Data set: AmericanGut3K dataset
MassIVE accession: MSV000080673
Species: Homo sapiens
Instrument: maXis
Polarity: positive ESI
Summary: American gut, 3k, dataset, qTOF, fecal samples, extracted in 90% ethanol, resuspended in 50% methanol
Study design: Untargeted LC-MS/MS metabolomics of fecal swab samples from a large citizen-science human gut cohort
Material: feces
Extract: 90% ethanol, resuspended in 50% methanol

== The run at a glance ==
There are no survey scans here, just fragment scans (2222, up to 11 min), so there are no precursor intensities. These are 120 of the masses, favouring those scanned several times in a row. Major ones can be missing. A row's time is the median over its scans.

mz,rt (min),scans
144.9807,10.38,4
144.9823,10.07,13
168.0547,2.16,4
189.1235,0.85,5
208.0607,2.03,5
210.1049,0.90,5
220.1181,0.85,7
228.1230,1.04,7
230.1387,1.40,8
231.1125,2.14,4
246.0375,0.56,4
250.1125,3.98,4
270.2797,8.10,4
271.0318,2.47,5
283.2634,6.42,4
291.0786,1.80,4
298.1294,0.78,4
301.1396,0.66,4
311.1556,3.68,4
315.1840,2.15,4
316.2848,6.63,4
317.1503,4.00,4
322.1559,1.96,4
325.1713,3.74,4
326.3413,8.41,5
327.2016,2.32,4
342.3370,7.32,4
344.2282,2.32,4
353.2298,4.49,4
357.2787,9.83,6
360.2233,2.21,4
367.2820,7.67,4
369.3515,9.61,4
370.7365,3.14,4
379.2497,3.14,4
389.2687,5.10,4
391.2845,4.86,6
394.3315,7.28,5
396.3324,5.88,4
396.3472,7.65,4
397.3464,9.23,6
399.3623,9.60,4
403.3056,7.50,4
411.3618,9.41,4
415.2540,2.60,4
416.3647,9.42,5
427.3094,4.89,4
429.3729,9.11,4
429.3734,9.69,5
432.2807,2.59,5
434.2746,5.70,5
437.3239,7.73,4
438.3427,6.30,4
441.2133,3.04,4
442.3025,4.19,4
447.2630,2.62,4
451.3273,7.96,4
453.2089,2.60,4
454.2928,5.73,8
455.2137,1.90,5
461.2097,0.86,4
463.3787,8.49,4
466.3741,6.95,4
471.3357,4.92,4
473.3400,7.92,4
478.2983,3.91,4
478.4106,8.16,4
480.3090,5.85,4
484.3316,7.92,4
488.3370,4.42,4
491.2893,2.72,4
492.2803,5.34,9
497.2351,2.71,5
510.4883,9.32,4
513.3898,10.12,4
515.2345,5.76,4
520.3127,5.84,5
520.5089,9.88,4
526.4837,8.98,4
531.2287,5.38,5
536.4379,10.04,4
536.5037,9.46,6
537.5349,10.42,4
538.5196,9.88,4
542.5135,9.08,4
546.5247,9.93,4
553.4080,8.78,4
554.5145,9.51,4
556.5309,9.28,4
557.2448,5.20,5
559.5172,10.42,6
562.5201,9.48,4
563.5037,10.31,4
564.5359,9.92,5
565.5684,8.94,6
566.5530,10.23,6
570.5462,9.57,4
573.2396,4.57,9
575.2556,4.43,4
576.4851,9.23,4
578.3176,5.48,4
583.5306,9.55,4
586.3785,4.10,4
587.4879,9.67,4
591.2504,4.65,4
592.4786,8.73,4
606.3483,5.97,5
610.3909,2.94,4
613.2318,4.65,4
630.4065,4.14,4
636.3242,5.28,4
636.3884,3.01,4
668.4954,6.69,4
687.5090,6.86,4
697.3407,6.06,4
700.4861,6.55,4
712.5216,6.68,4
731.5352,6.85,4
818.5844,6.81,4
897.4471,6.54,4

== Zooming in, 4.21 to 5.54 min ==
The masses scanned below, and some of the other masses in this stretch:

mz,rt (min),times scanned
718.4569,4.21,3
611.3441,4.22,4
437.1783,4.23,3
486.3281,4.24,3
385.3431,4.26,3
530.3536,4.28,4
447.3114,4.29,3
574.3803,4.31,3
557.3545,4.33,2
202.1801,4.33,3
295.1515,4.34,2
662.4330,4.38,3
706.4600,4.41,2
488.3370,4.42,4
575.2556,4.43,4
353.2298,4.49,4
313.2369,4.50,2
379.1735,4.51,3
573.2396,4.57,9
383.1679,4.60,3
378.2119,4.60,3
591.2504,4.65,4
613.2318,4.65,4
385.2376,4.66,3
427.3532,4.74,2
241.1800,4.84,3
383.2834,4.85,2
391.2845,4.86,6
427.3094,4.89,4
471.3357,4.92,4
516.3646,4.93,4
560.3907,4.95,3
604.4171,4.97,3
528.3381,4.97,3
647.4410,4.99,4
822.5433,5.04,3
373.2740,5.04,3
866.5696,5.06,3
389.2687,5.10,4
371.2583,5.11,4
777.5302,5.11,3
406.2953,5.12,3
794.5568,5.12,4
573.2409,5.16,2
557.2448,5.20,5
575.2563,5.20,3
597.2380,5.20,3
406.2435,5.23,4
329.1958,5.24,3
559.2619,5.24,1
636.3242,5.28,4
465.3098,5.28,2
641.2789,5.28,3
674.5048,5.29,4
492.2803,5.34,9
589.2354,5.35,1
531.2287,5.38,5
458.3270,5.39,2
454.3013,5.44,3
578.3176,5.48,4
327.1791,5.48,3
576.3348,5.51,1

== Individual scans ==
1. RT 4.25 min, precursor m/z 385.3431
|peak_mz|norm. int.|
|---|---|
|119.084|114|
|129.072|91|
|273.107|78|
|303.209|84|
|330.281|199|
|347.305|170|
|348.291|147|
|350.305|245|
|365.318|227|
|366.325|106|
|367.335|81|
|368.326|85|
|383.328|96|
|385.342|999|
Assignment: Mass differences fit H2O + NH3 to 350.305. No confident formula. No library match.

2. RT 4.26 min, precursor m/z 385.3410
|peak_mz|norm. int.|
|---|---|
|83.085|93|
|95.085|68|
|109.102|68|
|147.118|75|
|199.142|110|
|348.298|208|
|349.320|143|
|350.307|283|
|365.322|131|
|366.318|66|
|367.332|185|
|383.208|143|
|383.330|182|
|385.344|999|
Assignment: Mass differences fit 2 H2O to 349.320. Fragments with one fitting formula: 95.085 C7H11+, 83.085 C6H11+. No confident formula. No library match.

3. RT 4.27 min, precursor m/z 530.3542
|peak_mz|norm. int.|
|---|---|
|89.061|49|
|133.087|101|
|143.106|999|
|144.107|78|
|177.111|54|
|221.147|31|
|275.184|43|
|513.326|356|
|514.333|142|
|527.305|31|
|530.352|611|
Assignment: Likely CCCCCC(=O)OCCOCCOCCOCCOCCOCCOCCOCCOCCO (C24H48O11, [M+NH4]+). Confidence 0.70. Likely class: Fatty Acyls.
Peak assignments:
143.106 C8H15O2+
275.184 C14H27O5+
513.326 C24H49O11+ (loss of NH3)
530.352 C24H52NO11+ precursor
Chance of each structure for C24H48O11 [M+NH4]+:
CCCCCC(=O)OCCOCCOCCOCCOCCOCCOCCOCCOCCO (70%)
other (30%)

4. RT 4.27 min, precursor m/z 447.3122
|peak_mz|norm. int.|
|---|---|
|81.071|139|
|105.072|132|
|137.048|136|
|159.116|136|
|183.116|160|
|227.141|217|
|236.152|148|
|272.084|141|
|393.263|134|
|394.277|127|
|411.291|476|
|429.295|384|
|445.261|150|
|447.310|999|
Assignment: Mass differences fit 2 H2O to 411.291. No confident formula. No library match.

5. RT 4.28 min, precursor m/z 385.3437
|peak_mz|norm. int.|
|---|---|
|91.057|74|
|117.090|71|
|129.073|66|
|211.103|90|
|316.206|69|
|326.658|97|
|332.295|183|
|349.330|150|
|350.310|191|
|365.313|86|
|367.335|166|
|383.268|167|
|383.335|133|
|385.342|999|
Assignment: No confident formula. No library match.

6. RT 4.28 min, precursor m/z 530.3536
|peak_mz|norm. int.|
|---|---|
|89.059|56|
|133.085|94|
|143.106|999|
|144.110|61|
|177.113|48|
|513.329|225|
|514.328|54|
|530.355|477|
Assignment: Ion C24H52NO11+, likely [M+NH4]+ of C24H48O11; structure open. Confidence 0.92. Likely class: Fatty Acyls. A better scan would help confirm this.
Peak assignments:
89.059 C4H9O2+
143.106 C8H15O2+
530.355 C24H52NO11+ precursor
Chance of each structure for C24H48O11 [M+NH4]+:
CCCCCC(=O)OCCOCCOCCOCCOCCOCCOCCOCCOCCO (39%)
CCC(C)CC(=O)OCCOCCOCCOCCOCCOCCOCCOCCOCCO (in silico) (6%)
other (55%)

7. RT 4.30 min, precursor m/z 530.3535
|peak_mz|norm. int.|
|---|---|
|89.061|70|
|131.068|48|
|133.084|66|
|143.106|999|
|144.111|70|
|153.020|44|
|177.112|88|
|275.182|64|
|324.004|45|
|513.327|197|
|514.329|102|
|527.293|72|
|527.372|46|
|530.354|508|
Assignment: Ion C24H52NO11+, likely [M+NH4]+ of C24H48O11; structure open. Confidence 0.92. Likely class: Fatty Acyls. A better scan would help confirm this.
Peak assignments:
89.061 C4H9O2+
143.106 C8H15O2+
177.112 C8H17O4+
513.327 C24H49O11+ (loss of NH3)
530.354 C24H52NO11+ precursor
Chance of each structure for C24H48O11 [M+NH4]+:
CCCCCC(=O)OCCOCCOCCOCCOCCOCCOCCOCCOCCO (39%)
CCC(C)CC(=O)OCCOCCOCCOCCOCCOCCOCCOCCOCCO (in silico) (6%)
other (55%)

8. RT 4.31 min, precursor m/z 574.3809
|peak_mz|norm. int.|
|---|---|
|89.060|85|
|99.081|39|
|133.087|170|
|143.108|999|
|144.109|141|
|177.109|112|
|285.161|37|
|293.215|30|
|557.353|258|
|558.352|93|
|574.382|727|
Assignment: Composition C26H56NO12+; not identified further. A better scan would help confirm this.

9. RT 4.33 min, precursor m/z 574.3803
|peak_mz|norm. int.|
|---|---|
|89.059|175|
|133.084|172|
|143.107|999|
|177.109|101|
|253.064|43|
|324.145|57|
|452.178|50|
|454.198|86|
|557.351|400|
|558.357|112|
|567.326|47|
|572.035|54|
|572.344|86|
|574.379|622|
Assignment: Ion C26H56NO12+, likely [M+NH4]+ of C26H52O12; structure open. A better scan would help confirm this. Confidence 0.92.
Peak assignments:
89.059 C4H9O2+
143.107 C8H15O2+
574.379 C26H56NO12+ precursor
Chance of each structure for C26H52O12 [M+NH4]+:
CCCCCC(=O)OCCOCCOCCOCCOCCOCCOCCOCCOCCOCCO (39%)
CCC(C)(C)C(=O)OCCOCCOCCOCCOCCOCCOCCOCCOCCOCCO (9%)
other (52%)

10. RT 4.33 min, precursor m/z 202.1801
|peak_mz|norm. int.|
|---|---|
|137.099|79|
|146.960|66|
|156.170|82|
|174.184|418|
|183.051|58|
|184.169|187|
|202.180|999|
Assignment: Composition C11H24NO2+; not identified further. A better scan would help confirm this.

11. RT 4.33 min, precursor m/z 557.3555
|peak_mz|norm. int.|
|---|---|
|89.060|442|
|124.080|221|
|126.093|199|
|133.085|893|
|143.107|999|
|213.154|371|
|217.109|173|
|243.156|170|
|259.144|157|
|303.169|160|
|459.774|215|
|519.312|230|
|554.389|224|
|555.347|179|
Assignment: Comes out with scan 9, and the two masses fit one molecule, C26H52O12, as [M+NH4]+ there and [M+H]+ here. So this ion is probably C26H53O12+.

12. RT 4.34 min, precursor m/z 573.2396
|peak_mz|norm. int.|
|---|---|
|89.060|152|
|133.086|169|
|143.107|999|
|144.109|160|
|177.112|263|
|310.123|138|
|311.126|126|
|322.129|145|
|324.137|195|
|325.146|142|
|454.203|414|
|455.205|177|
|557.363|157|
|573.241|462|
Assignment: Fragments with one fitting formula: 143.107 C8H15O2+, 89.060 C4H9O2+. Often a marker: 89.060 (polyethylene glycol unit); isomers are possible. No confident formula. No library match.

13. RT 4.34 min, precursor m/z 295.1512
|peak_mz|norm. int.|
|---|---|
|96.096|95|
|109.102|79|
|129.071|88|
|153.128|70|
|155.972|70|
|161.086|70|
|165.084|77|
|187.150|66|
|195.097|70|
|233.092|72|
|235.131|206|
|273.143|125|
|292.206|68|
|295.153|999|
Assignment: Composition C14H24NaO5+; not identified further. A better scan would help confirm this.

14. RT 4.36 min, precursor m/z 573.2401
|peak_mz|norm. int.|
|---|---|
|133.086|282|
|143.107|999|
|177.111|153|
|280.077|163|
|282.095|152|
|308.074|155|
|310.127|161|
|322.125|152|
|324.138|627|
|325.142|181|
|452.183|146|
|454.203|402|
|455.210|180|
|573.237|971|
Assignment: Fragments with one fitting formula: 143.107 C8H15O2+. No confident formula. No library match.

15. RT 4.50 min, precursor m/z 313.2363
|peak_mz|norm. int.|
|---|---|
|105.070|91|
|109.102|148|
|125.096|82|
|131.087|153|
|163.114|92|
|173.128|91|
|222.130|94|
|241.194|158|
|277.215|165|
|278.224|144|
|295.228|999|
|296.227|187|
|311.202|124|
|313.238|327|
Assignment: Composition C18H33O4+; not identified further. A better scan would help confirm this.

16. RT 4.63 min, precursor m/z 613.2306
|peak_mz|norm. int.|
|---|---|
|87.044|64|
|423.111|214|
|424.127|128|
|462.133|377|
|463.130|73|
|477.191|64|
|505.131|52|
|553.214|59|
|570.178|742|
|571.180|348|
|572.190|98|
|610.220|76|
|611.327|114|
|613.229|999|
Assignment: Best ion formula, uncertain: C33H35FN2NaO7+. This ion alone may not settle the call. Confidence 0.72.
Peak assignments:
87.044 C4H7O2+
423.111 C24H17FN2NaO3+
477.191 C28H29O7+
553.214 C33H30FN2O5+
570.178 C30H28FN2NaO7+•
613.229 C33H35FN2NaO7+ precursor

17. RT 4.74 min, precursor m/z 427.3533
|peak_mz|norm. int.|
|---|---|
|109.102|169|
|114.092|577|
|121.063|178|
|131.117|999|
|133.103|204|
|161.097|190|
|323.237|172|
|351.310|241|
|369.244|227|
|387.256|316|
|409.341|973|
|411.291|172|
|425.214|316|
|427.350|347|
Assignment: Ion C24H47N2O4+, likely [M+H]+ of C24H46N2O4; structure open.

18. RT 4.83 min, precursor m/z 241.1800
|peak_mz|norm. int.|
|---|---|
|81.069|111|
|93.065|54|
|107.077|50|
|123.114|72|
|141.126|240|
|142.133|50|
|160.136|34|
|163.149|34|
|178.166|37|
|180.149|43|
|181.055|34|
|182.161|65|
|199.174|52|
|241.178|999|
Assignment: Composition C14H25O3+; not identified further. A better scan would help confirm this.

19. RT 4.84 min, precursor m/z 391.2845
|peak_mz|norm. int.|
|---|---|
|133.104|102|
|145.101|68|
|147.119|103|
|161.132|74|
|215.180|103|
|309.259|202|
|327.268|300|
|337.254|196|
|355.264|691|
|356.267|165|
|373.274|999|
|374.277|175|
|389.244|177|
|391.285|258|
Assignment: Tentatively 12-Ketolithocholic acid, CC(CCC(=O)O)C1CCC2C3CCC4CC(O)CCC4(C)C3CC(=O)C12C (C24H38O4, [M+H]+). Confidence 0.58. Likely class: Steroids and steroid derivatives.
Peak assignments:
145.101 C11H13+
161.132 C12H17+
215.180 C16H23+
327.268 C23H35O+ (loss of CH2O2 + H2O)
355.264 C24H35O2+ (loss of 2 H2O)
373.274 C24H37O3+ (loss of H2O)
391.285 C24H39O4+ precursor
Chance of each structure for C24H38O4 [M+H]+:
12-Ketolithocholic acid, CC(CCC(=O)O)C1CCC2C3CCC4CC(O)CCC4(C)C3CC(=O)C12C (58%)
CC(CCC(=O)O)C1CCC2C3CCC4CCCCC4(C)C3C(=O)C(O)C12C (7%)
3beta-Hydroxy-11-oxo-5beta-cholan-24-oic Acid, CC(CCC(=O)O)C1CCC2C3CCC4CC(O)CCC4(C)C3C(=O)CC12C (4%)
3a,7k-chenodeoxy-cholic-acid, CC(CCC(=O)O)C1CCC2C3C(=O)CC4CC(O)CCC4(C)C3CCC12C (4%)
7beta-Hydroxy-12-oxo-5beta-cholan-24-oic Acid, CC(CCC(=O)O)C1CCC2C3C(O)CC4CCCCC4(C)C3CC(=O)C12C (4%)
other (23%)

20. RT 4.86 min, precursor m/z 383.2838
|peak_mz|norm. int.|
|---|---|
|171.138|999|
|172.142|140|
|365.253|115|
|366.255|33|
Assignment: Best ion formula, uncertain: C18H40NO7+. What was isolated is the M+1 isotope of that ion. Confidence 0.55.

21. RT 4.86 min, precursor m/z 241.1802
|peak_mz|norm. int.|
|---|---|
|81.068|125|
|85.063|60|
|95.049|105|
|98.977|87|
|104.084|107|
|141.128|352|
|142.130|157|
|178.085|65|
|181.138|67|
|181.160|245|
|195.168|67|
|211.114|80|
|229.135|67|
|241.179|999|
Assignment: Composition C14H25O3+; not identified further. A better scan would help confirm this.

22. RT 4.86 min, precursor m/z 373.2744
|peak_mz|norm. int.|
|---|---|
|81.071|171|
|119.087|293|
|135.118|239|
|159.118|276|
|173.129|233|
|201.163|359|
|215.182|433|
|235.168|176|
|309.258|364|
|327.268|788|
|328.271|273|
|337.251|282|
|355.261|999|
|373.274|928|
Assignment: Best ion formula, uncertain: C24H37O3+.

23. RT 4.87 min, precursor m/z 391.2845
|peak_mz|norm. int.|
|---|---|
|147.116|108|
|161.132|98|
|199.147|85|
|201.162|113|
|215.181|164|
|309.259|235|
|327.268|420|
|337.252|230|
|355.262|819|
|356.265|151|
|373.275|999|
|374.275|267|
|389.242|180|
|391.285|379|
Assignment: Tentatively 12-Ketolithocholic acid, CC(CCC(=O)O)C1CCC2C3CCC4CC(O)CCC4(C)C3CC(=O)C12C (C24H38O4, [M+H]+).

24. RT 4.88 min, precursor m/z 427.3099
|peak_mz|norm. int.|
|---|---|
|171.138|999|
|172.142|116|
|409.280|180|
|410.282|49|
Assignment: Fragments with one fitting formula: 171.138 C10H19O2+. Ranked ion formulas (unconfirmed): C22H43N4O2S+, score 0.48. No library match.

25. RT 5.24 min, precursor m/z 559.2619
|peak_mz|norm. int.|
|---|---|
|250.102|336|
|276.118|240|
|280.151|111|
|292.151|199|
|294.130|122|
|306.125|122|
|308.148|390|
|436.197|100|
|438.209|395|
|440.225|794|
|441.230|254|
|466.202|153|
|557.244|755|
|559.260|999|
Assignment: Ion C33H36FN2O5+, likely [M+H]+ of C33H35FN2O5; structure open. Confidence 0.86. Likely class: Pyrroles.
Peak assignments:
250.102 C17H13FN+
276.118 C19H15FN+
559.260 C33H36FN2O5+ precursor

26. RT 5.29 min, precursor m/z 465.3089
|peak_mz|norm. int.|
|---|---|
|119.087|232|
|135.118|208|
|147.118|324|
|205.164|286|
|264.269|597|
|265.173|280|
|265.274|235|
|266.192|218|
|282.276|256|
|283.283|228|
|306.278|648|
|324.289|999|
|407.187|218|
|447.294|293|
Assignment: A weak lead: PE-Cer 20:1;O2, C22H45N2O6P, [M+H]+.

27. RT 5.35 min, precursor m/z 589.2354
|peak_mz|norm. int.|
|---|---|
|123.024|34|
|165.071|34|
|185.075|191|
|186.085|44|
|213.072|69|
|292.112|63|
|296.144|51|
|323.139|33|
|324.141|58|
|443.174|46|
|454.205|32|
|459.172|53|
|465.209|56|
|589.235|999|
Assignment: No confident formula. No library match.

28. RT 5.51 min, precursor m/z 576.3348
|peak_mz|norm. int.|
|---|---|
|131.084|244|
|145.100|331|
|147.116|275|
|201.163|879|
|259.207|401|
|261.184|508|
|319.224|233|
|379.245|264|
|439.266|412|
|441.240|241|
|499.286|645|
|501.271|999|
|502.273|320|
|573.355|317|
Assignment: No confident formula. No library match.

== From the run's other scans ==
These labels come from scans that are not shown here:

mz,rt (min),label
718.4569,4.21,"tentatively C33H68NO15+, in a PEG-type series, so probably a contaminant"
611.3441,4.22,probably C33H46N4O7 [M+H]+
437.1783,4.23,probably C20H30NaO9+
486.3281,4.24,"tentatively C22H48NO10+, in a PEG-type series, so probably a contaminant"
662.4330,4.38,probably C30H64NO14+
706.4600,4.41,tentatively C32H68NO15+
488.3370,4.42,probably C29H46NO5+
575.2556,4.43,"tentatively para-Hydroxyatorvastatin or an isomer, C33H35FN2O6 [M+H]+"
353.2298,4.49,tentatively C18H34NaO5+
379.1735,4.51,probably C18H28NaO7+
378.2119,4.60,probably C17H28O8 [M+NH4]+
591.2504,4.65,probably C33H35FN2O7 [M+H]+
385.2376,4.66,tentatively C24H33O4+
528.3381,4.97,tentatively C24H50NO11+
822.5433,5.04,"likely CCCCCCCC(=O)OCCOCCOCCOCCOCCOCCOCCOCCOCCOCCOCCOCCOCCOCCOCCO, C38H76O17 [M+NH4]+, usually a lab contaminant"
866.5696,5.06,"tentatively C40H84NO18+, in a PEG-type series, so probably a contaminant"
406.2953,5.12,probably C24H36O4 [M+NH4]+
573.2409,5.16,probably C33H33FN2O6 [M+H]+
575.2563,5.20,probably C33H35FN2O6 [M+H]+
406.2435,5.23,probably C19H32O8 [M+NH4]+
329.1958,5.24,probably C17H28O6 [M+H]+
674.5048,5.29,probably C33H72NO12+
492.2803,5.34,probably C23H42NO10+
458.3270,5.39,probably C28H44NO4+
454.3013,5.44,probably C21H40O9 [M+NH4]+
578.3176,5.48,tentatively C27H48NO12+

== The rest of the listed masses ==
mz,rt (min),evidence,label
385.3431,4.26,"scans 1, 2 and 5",no label
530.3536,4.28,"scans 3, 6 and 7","likely CCCCCC(=O)OCCOCCOCCOCCOCCOCCOCCOCCOCCO, C24H48O11 [M+NH4]+, usually a lab contaminant"
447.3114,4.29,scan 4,no label
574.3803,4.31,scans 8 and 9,"probably C26H52O12 [M+NH4]+, in a PEG-type series, so probably a contaminant"
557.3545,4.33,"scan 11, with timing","probably [M+H]+ of the molecule that gives 574.3803 (C26H52O12), in a PEG-type series, so probably a contaminant"
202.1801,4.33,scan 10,probably C11H24NO2+
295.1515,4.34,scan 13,probably C14H24NaO5+
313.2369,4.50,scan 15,probably C18H33O4+
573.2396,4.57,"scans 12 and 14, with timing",probably [M+H-H2O]+ of the molecule that gives 591.2504 (C33H35FN2O7)
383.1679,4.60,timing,probably [M+Na]+ of the molecule that gives 378.2119 (C17H28O8)
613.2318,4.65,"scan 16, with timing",probably [M+Na]+ of the molecule that gives 591.2504 (C33H35FN2O7)
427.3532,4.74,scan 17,probably C24H46N2O4 [M+H]+
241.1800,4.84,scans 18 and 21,probably C14H25O3+
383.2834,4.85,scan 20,perhaps an isotope peak of C18H40NO7+
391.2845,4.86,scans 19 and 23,"tentatively 12-Ketolithocholic acid, C24H38O4 [M+H]+"
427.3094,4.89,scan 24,no label
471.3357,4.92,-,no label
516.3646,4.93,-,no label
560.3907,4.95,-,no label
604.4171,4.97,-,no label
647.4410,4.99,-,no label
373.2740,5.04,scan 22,tentatively C24H37O3+
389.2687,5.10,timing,probably [M+H]+ of the molecule that gives 406.2953 (C24H36O4)
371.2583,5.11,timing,probably [M+H-H2O]+ of the molecule that gives 406.2953 (C24H36O4)
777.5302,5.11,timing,probably [2M+H]+ of the molecule that gives 406.2953 (C24H36O4)
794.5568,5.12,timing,probably [2M+NH4]+ of the molecule that gives 406.2953 (C24H36O4)
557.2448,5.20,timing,probably [M+H-H2O]+ of the molecule that gives 575.2563 (C33H35FN2O6)
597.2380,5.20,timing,probably [M+Na]+ of the molecule that gives 575.2563 (C33H35FN2O6)
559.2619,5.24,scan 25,probably C33H35FN2O5 [M+H]+
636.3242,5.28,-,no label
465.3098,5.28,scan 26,"tentatively PE-Cer 20:1;O2, C22H45N2O6P [M+H]+"
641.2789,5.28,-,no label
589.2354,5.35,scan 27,no label
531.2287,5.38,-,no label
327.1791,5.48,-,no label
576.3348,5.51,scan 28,no label

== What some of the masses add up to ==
- At 4.31 min, 2 masses probably come from one molecule, C26H52O12, in a PEG-type series, so probably a contaminant: 574.3803 [M+NH4]+ and 557.3545 [M+H]+.
- At 4.60 min, 2 masses probably come from one molecule, C17H28O8: 378.2119 [M+NH4]+ and 383.1679 [M+Na]+.
- At 4.65 min, 3 masses probably come from one molecule, C33H35FN2O7: 591.2504 [M+H]+, 613.2318 [M+Na]+ and 573.2396 [M+H-H2O]+.
- At 5.12 min, 5 masses probably come from one molecule, C24H36O4: 406.2953 [M+NH4]+, 389.2687 [M+H]+, 371.2583 [M+H-H2O]+, 777.5302 [2M+H]+ and 794.5568 [2M+NH4]+.
- At 5.20 min, 3 masses probably come from one molecule, C33H35FN2O6: 575.2563 [M+H]+, 597.2380 [M+Na]+ and 557.2448 [M+H-H2O]+.